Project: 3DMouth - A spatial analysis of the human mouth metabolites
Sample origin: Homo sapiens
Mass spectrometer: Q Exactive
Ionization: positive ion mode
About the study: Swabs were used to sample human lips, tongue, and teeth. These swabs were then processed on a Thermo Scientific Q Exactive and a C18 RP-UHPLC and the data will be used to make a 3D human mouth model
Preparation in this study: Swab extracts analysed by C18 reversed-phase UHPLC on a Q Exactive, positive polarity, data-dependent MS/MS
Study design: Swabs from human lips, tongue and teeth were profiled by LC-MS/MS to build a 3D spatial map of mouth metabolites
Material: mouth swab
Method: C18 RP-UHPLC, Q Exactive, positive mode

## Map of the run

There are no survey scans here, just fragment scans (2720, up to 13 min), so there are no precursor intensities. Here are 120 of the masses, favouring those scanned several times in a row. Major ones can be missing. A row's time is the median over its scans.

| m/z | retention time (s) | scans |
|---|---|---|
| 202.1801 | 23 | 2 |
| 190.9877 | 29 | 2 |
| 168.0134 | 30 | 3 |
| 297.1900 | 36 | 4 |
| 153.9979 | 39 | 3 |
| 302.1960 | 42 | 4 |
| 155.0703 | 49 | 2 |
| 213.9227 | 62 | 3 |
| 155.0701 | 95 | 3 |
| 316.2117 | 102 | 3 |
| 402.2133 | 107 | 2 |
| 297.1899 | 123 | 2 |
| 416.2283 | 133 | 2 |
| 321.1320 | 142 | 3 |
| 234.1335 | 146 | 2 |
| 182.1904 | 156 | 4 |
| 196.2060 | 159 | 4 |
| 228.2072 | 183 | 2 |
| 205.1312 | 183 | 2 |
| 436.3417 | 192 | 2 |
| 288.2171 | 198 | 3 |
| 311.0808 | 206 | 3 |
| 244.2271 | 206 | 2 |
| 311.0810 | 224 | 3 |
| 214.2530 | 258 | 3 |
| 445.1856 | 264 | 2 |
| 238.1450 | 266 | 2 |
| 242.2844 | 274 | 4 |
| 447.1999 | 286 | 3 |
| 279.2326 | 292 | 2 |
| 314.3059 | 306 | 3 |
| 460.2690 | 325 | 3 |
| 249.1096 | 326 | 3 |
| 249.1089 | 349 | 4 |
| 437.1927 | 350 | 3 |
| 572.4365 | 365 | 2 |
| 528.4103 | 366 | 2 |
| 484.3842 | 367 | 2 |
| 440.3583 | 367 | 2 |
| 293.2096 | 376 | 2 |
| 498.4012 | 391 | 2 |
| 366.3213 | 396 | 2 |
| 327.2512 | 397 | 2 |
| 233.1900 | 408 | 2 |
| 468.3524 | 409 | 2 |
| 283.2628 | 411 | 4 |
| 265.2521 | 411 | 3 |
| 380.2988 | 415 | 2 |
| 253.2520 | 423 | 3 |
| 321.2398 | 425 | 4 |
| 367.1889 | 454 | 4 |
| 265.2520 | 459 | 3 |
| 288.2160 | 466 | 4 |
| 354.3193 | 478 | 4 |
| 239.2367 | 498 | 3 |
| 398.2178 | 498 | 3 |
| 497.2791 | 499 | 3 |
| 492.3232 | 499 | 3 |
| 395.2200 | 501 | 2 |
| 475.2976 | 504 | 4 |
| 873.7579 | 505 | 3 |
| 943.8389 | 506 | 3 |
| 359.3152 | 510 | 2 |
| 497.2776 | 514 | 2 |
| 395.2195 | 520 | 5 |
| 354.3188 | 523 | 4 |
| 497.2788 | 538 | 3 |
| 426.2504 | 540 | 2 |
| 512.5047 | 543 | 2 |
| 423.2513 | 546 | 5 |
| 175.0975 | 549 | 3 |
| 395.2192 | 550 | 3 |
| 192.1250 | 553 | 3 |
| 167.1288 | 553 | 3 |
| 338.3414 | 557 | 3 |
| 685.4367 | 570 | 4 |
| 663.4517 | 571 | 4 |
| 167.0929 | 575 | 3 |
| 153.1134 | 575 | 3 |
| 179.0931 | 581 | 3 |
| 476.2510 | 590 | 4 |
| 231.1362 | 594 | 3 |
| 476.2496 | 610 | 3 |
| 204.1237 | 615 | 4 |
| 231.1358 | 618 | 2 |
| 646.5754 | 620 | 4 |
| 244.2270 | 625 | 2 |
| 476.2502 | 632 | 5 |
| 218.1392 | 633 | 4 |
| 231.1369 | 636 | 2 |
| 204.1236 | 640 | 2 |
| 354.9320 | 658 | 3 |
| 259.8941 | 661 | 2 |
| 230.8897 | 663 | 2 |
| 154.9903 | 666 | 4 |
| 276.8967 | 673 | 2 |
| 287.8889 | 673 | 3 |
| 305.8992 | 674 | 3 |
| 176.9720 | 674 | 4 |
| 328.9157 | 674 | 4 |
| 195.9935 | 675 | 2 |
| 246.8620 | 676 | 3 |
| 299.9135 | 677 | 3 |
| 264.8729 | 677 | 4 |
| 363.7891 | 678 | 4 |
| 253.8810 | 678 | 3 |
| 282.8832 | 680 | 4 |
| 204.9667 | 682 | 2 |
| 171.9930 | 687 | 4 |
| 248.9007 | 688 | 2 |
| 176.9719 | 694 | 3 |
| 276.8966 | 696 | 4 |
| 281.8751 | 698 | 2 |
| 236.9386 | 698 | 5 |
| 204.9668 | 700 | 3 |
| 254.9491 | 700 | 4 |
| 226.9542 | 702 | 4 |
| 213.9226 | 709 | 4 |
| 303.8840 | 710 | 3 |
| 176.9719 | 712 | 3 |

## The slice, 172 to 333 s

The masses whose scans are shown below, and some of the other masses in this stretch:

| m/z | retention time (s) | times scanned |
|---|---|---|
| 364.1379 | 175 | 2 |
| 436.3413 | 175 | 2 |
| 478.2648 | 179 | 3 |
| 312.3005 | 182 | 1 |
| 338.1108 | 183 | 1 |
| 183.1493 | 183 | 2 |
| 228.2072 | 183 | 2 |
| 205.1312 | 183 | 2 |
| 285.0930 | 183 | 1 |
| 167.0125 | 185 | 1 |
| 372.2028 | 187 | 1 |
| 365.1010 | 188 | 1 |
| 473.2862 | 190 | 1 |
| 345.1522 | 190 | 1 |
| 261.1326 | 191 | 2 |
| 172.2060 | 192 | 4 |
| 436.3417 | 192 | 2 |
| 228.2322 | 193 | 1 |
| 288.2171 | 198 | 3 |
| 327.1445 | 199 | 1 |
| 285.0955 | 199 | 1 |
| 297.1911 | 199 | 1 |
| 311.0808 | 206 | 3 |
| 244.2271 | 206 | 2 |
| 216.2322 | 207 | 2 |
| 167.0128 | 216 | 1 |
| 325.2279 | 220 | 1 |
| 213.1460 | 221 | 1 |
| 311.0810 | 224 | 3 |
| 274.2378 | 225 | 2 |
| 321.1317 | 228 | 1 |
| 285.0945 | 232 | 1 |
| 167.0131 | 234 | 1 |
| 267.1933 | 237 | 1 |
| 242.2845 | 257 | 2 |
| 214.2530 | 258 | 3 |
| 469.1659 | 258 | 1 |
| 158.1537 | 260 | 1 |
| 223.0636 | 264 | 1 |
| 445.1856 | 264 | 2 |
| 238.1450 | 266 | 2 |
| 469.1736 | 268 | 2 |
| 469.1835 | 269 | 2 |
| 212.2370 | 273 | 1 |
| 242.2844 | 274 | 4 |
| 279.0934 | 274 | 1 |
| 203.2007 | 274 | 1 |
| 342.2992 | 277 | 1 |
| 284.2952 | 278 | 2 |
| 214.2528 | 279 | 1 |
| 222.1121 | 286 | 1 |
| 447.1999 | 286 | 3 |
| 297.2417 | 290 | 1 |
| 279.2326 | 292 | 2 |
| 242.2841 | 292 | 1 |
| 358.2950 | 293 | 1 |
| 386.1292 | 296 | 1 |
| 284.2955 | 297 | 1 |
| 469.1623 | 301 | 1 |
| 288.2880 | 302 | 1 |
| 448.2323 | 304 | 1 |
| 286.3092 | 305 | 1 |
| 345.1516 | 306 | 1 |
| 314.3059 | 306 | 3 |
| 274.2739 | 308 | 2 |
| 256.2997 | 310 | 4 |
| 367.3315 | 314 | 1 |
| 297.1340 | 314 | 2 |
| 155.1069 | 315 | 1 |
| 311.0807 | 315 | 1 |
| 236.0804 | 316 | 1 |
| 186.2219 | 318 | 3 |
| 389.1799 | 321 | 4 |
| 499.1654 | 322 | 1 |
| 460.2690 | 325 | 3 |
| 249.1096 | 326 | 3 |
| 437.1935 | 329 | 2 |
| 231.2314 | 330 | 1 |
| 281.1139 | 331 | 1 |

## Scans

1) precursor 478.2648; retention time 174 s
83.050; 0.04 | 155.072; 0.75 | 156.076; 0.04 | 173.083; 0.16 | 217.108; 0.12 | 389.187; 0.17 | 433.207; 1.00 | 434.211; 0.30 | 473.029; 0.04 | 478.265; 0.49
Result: Ion formula probably C20H41NNaO10+. Another ion of the same compound would help confirm this.
Assigned peaks:
  478.265 precursor
  433.207 C18H34NaO10+
  217.108 C10H17O5+
  173.083 C8H13O4+
  155.072 C8H11O3+
  83.050 C5H7O+

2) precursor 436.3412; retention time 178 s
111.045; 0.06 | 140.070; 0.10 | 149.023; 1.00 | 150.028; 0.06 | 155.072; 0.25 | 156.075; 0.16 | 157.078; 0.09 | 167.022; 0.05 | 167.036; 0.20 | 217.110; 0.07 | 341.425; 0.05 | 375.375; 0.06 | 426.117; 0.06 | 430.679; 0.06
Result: Likely formula C26H42O4 ([M+NH4]+, ion C26H46NO4+). A better scan would help confirm this.
Structure candidates for C26H42O4 [M+NH4]+, most likely first:
  7% Dinonyl phthalate, CCCCCCCCCOC(=O)c1ccccc1C(=O)OCCCCCCCCC
  3% dinonan-2-yl benzene-1,3-dicarboxylate, CCCCCCCC(C)OC(=O)c1cccc(C(=O)OC(C)CCCCCCC)c1
  90% not listed
Assigned peaks:
  167.036 C8H7O4+
  155.072 C8H11O3+
  149.023 C8H5O3+
  111.045 C6H7O2+

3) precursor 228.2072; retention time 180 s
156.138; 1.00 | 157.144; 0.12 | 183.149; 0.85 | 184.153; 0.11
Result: Ion formula probably C12H26N3O+.
Assigned peaks:
  183.149 C10H19N2O+
  156.138 C9H18NO+

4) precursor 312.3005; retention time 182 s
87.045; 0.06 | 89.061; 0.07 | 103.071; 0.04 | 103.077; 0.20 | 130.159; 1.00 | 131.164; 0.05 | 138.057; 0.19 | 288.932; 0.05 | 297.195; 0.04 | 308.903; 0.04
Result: Small ions: 130.159 C8H20N+, 89.061 C4H9O2+, 87.045 C4H7O2+. Candidate ion formulas, none certain: C18H38N3O+, score 0.14. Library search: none.

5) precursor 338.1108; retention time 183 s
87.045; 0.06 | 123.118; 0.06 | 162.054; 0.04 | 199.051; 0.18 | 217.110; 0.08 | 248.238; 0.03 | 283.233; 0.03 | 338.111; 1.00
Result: Small ions: 123.118 C9H15+, 87.045 C4H7O2+. No confident formula. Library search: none.

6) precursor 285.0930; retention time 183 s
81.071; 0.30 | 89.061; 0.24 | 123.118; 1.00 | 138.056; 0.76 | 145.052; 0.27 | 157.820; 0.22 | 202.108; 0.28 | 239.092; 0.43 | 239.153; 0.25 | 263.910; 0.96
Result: Small ions: 123.118 C9H15+, 89.061 C4H9O2+, 81.071 C6H9+. Commonly read as 89.061 (polyethylene glycol unit), though other structures fit. No confident formula. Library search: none.

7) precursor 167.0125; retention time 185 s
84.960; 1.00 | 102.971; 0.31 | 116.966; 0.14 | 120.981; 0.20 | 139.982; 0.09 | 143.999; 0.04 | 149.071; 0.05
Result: Reads as inorganic or metal-containing ion.

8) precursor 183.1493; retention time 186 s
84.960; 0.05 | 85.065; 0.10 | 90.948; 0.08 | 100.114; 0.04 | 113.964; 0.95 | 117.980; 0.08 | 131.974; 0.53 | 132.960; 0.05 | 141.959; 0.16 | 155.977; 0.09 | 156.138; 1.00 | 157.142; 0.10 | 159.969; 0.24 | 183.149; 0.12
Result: The ion is C10H19N2O+. A better scan would help confirm this. Much of the strong signal is not assigned to this ion.

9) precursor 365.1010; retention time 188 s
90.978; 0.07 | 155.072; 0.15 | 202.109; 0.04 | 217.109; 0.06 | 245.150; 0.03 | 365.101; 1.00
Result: Ion formula probably C19H18NaO6+. A better scan would help confirm this.

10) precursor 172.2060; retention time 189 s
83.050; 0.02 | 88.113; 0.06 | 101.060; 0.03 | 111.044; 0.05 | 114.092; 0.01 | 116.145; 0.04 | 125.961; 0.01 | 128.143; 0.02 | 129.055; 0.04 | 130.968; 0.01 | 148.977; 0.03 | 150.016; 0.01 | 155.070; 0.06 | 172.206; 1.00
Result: Ion formula probably C11H26N+. This spectrum alone may not be enough to confirm it.

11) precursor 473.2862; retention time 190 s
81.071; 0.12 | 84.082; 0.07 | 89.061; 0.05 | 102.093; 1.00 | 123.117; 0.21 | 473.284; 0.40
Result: Ion formula probably C23H41N2O8+.
Assigned peaks:
  473.284 precursor
  123.117 C9H15+
  102.093 C5H12NO+
  89.061 C4H9O2+
  84.082 C5H10N+
  81.071 C6H9+

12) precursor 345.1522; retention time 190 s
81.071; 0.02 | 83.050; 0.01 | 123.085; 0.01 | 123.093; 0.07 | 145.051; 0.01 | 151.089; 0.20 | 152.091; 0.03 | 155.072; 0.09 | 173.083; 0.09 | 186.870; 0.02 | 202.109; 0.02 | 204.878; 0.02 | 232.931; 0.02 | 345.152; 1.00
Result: Small ions: 123.093 C7H11N2+, 81.071 C6H9+. No confident formula. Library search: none.

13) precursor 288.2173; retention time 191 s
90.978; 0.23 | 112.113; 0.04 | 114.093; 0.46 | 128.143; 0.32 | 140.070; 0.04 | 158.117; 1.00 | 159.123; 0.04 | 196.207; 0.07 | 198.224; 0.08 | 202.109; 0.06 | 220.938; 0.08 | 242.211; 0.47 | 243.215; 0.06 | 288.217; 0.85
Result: The ion is C15H30NO4+. Class: Carboxylic acids and derivatives. A better scan would help confirm this.
Assigned peaks:
  288.217 precursor
  242.211 C14H28NO2+
  202.109 C9H16NO4+
  198.224 C13H28N+
  196.207 C13H26N+
  158.117 C8H16NO2+
  140.070 C7H10NO2+
  128.143 C8H18N+
  114.093 C6H12NO+
  112.113 C7H14N+

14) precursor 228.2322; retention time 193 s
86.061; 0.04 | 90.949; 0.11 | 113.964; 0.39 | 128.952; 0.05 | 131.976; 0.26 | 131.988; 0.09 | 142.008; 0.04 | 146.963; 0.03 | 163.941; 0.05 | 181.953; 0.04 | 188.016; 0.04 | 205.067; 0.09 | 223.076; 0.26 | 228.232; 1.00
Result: Ion formula probably C14H30NO+. A better scan would help confirm this. Much of the strong signal is not assigned to this ion.

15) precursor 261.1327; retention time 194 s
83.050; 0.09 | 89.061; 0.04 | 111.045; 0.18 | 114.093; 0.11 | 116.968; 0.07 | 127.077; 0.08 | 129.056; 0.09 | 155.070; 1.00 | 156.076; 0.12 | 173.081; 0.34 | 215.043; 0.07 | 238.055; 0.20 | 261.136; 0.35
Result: Likely magnesium adduct ion: MgC12H19N3O2+.

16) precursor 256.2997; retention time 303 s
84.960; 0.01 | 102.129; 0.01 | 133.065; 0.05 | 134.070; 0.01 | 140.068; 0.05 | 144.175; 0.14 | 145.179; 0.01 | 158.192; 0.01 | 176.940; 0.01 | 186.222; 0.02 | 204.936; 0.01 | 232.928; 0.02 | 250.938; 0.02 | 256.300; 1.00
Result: The ion is C17H38N+. A better scan would help confirm this.
Assigned peaks:
  256.300 precursor
  186.222 C12H28N+
  158.192 C10H24N+
  144.175 C9H22N+
  102.129 C6H16N+

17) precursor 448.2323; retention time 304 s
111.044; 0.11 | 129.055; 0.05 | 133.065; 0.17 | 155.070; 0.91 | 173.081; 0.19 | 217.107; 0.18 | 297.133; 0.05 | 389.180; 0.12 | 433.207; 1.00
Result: Likely formula C24H30O7 ([M+NH4]+, ion C24H34NO7+). A better scan would help confirm this.
Assigned peaks:
  297.133 C15H21O6+
  217.107 C10H17O5+
  173.081 C8H13O4+
  155.070 C8H11O3+
  133.065 C9H9O+
  129.055 C6H9O3+
  111.044 C6H7O2+

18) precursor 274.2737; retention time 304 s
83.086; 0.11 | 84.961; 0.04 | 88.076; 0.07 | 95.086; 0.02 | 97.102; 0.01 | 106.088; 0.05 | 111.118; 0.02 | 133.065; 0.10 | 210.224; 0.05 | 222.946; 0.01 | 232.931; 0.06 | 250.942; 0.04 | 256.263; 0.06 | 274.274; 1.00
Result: The ion is C16H36NO2+. A better scan would help confirm this.
Assigned peaks:
  274.274 precursor
  256.263 C16H34NO+
  210.224 C14H28N+
  111.118 C8H15+
  97.102 C7H13+
  95.086 C7H11+
  83.086 C6H11+

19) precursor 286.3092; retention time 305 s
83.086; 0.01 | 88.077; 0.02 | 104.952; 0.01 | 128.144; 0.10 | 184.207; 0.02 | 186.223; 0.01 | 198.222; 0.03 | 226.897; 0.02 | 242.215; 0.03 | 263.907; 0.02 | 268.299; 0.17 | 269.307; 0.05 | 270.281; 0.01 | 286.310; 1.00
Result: Precursor loses H2O to 268.299. Candidate ion formulas, none certain: C18H40NO+, score 0.85. The first would be C18H39NO as [M+H]+. Assuming C18H40NO+: assigned product ions: 270.281 C17H36NO+, 268.299 C18H38N+, 198.222 C13H28N+, 186.223 C12H28N+, 184.207 C12H26N+, 128.144 C8H18N+, 88.077 C4H10NO+, 83.086 C6H11+. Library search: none.

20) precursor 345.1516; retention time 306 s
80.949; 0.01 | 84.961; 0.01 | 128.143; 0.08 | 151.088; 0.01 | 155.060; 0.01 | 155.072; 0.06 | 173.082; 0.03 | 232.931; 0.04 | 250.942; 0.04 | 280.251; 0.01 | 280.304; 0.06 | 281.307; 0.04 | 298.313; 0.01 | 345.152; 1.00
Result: The ion is C14H26NaO8+. Another ion of the same compound would help confirm this.

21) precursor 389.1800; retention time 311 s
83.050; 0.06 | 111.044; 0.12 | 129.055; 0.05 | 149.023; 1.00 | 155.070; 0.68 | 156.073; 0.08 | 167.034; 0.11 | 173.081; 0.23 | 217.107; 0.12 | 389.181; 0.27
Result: Tentatively 1,4,7,14,17-pentaoxacyclotricosane-8,13,18,23-tetrone, O=C1CCCCC(=O)OCCOC(=O)CCCCC(=O)OCCOCCO1 (C18H28O9, [M+H]+).
Structure candidates for C18H28O9 [M+H]+, most likely first:
  65% 1,4,7,14,17-pentaoxacyclotricosane-8,13,18,23-tetrone, O=C1CCCCC(=O)OCCOC(=O)CCCCC(=O)OCCOCCO1
  35% not listed
Assigned peaks:
  389.181 precursor
  217.107 C10H17O5+
  173.081 C8H13O4+
  167.034 C8H7O4+
  155.070 C8H11O3+
  149.023 C8H5O3+
  129.055 C6H9O3+
  111.044 C6H7O2+
  83.050 C5H7O+

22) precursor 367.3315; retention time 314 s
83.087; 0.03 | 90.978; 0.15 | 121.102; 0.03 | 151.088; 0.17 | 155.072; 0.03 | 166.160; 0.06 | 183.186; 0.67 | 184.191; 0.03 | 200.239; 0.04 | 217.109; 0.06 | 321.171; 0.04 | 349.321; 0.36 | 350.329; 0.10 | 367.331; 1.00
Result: Tentatively 1,13-diazacyclotetracosane-2,14-dione, O=C1CCCCCCCCCCNC(=O)CCCCCCCCCCN1 (C22H42N2O2, [M+H]+).
Structure candidates for C22H42N2O2 [M+H]+, most likely first:
  52% 1,13-diazacyclotetracosane-2,14-dione, O=C1CCCCCCCCCCNC(=O)CCCCCCCCCCN1
  48% not listed
Assigned peaks:
  367.331 precursor
  349.321 C22H41N2O+
  200.239 C13H30N+
  183.186 C11H23N2+
  166.160 C11H20N+
  151.088 C8H11N2O+
  121.102 C9H13+
  83.087 C6H11+

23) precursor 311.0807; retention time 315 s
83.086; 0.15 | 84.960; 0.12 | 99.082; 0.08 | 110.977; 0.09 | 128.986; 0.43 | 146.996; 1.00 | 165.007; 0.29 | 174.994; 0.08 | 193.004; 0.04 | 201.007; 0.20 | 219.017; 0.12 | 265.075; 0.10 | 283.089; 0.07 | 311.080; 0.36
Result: Precursor loses CH2O2 to 265.075. Small ions: 83.086 C6H11+. Candidate ion formulas, none certain: C12H15N4O4S+, score 0.45; C11H21O6P2+, score 0.24. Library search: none.

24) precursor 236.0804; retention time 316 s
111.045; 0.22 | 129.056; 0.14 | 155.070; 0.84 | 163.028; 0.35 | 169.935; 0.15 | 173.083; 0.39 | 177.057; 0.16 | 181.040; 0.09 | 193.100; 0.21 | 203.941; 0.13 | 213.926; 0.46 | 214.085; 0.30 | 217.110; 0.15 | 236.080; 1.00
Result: No confident formula. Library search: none.

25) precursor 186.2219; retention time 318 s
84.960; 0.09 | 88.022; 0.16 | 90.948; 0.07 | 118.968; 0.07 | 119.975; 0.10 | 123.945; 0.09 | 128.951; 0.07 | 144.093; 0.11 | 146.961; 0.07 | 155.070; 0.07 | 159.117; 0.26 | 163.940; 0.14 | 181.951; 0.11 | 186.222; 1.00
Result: Ion formula probably C12H28N+. May be an in-source fragment.

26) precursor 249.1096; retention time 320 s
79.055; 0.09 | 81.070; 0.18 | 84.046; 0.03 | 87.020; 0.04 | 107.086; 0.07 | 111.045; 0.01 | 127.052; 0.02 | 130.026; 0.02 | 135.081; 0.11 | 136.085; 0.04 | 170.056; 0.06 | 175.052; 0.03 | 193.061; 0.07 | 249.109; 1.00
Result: Ion formula probably C12H18NaO4+. A better scan would help confirm this.
Assigned peaks:
  249.109 precursor
  135.081 C9H11O+
  111.045 C6H7O2+
  107.086 C8H11+
  81.070 C6H9+
  79.055 C6H7+

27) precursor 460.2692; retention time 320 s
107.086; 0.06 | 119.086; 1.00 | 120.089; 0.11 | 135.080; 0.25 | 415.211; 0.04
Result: Ion formula probably C26H38NO6+. A better scan would help confirm this.
Assigned peaks:
  415.211 C24H31O6+
  135.080 C9H11O+
  119.086 C9H11+
  107.086 C8H11+

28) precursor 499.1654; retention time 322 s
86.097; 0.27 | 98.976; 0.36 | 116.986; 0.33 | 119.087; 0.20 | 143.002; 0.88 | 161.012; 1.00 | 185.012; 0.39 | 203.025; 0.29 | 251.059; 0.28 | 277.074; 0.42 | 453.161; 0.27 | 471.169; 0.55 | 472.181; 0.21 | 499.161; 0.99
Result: Precursor loses CO to 471.169, CH2O2 to 453.161. Small ions: 119.087 C9H11+, 86.097 C5H12N+. Commonly read as 86.097 (leucine or isoleucine immonium), though other structures fit. No confident formula. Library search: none.

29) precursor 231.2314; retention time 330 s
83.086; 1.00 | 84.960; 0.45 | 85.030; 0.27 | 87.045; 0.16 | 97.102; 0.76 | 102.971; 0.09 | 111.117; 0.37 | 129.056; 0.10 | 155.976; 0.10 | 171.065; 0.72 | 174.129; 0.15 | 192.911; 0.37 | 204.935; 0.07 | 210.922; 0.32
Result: The ion is C14H31O2+. A better scan would help confirm this.

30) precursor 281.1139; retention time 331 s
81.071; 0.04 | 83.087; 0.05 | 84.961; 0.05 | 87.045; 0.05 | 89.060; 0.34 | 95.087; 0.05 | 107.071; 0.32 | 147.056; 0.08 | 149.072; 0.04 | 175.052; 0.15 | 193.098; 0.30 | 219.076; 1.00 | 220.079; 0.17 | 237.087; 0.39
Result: Candidate ion formulas, none certain: C13H17N2O5+, score 0.58. The first would be C13H16N2O5 as [M+H]+. Assuming C13H17N2O5+: fragments: 237.087 C11H13N2O4+, 219.076 C11H11N2O3+, 193.098 C10H13N2O2+, 175.052 C9H7N2O2+, 149.072 C8H9N2O+, 147.056 C8H7N2O+, 107.071 C4H11O3+, 95.087 C7H11+, 89.060 C4H9O2+, 87.045 C4H7O2+, 83.087 C6H11+, 81.071 C6H9+. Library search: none.

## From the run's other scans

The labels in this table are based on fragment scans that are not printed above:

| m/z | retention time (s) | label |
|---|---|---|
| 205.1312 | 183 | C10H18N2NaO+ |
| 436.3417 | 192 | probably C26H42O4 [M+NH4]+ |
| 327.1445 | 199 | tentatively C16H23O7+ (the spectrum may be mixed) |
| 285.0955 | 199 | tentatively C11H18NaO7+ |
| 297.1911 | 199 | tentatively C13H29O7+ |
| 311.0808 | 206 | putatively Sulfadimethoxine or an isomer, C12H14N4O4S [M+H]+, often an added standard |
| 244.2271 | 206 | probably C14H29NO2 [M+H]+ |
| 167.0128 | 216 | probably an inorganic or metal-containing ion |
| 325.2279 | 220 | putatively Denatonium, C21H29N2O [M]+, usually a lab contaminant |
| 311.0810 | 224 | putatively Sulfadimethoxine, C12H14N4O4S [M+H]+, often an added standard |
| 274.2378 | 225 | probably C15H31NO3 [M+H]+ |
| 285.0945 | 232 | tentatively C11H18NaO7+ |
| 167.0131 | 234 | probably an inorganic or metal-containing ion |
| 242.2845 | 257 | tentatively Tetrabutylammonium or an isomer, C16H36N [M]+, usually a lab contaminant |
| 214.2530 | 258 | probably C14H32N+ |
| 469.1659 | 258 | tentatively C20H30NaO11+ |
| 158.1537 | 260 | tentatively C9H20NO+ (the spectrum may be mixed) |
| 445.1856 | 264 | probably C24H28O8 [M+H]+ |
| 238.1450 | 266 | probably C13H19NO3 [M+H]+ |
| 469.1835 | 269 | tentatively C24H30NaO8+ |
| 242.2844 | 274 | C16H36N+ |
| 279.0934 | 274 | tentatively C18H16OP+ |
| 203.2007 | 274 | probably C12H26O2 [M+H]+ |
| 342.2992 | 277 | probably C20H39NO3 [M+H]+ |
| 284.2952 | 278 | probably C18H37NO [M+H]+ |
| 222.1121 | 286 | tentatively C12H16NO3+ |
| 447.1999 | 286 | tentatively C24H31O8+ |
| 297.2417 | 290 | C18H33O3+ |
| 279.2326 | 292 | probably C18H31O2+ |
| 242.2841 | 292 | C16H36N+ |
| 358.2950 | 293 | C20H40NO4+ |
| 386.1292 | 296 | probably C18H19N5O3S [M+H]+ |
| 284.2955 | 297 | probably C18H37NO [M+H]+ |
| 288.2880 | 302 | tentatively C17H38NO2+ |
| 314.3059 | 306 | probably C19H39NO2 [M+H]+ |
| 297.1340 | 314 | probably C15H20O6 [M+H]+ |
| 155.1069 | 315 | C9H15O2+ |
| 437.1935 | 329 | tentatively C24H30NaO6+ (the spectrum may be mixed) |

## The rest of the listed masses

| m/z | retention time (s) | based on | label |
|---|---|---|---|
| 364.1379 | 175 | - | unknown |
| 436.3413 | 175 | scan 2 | probably C26H42O4 [M+NH4]+ |
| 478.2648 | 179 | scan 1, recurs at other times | tentatively C20H41NNaO10+ (perhaps background, or a peak's tail) |
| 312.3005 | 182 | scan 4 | unknown |
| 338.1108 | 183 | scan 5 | unknown |
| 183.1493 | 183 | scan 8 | probably C10H19N2O+ (the spectrum may be mixed) |
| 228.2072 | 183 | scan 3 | tentatively C12H26N3O+ |
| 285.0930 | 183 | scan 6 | unknown |
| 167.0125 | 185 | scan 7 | probably an inorganic or metal-containing ion |
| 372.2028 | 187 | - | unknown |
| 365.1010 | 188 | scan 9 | tentatively C19H18NaO6+ |
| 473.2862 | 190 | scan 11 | tentatively C23H41N2O8+ |
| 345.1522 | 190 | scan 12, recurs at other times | unknown (perhaps background, or a peak's tail) |
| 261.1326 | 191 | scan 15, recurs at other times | probably a magnesium adduct ion (perhaps background, or a peak's tail) |
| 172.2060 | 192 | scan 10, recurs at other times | tentatively C11H26N+ (perhaps background, or a peak's tail) |
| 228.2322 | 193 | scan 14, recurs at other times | tentatively C14H30NO+ (the spectrum may be mixed) (perhaps background, or a peak's tail) |
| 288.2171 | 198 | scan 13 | probably C15H30NO4+ |
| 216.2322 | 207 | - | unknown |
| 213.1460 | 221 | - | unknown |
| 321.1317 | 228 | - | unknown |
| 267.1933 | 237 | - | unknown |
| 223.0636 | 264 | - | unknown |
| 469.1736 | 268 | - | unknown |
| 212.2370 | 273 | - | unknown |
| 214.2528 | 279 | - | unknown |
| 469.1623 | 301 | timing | probably [M+K]+ of the molecule that gives 448.2323 (C24H30O7) |
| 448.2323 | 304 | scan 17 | probably C24H30O7 [M+NH4]+ |
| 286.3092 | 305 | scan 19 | unknown |
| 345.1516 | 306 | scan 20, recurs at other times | probably C14H26NaO8+ (perhaps background, or a peak's tail) |
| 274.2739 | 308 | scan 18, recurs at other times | probably C16H36NO2+ (perhaps background, or a peak's tail) |
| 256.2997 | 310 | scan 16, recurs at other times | probably C17H38N+ (perhaps background, or a peak's tail) |
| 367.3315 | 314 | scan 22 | tentatively 1,13-diazacyclotetracosane-2,14-dione, C22H42N2O2 [M+H]+, usually a lab contaminant |
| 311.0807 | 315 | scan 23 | unknown |
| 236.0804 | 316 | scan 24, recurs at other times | unknown (perhaps background, or a peak's tail) |
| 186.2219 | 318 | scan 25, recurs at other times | tentatively C12H28N+ (perhaps background, or a peak's tail) |
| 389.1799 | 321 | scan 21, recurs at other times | tentatively 1,4,7,14,17-pentaoxacyclotricosane-8,13,18,23-tetrone, C18H28O9 [M+H]+, usually a lab contaminant (perhaps background, or a peak's tail) |
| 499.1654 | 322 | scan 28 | unknown |
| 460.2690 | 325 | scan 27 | tentatively C26H38NO6+ |
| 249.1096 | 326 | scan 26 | tentatively C12H18NaO4+ |
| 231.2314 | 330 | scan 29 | probably C14H31O2+ |
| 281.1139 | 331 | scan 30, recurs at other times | unknown (perhaps background, or a peak's tail) |

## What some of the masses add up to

- At 304 s, 2 masses probably come from one molecule, C24H30O7: 448.2323 [M+NH4]+ and 469.1623 [M+K]+.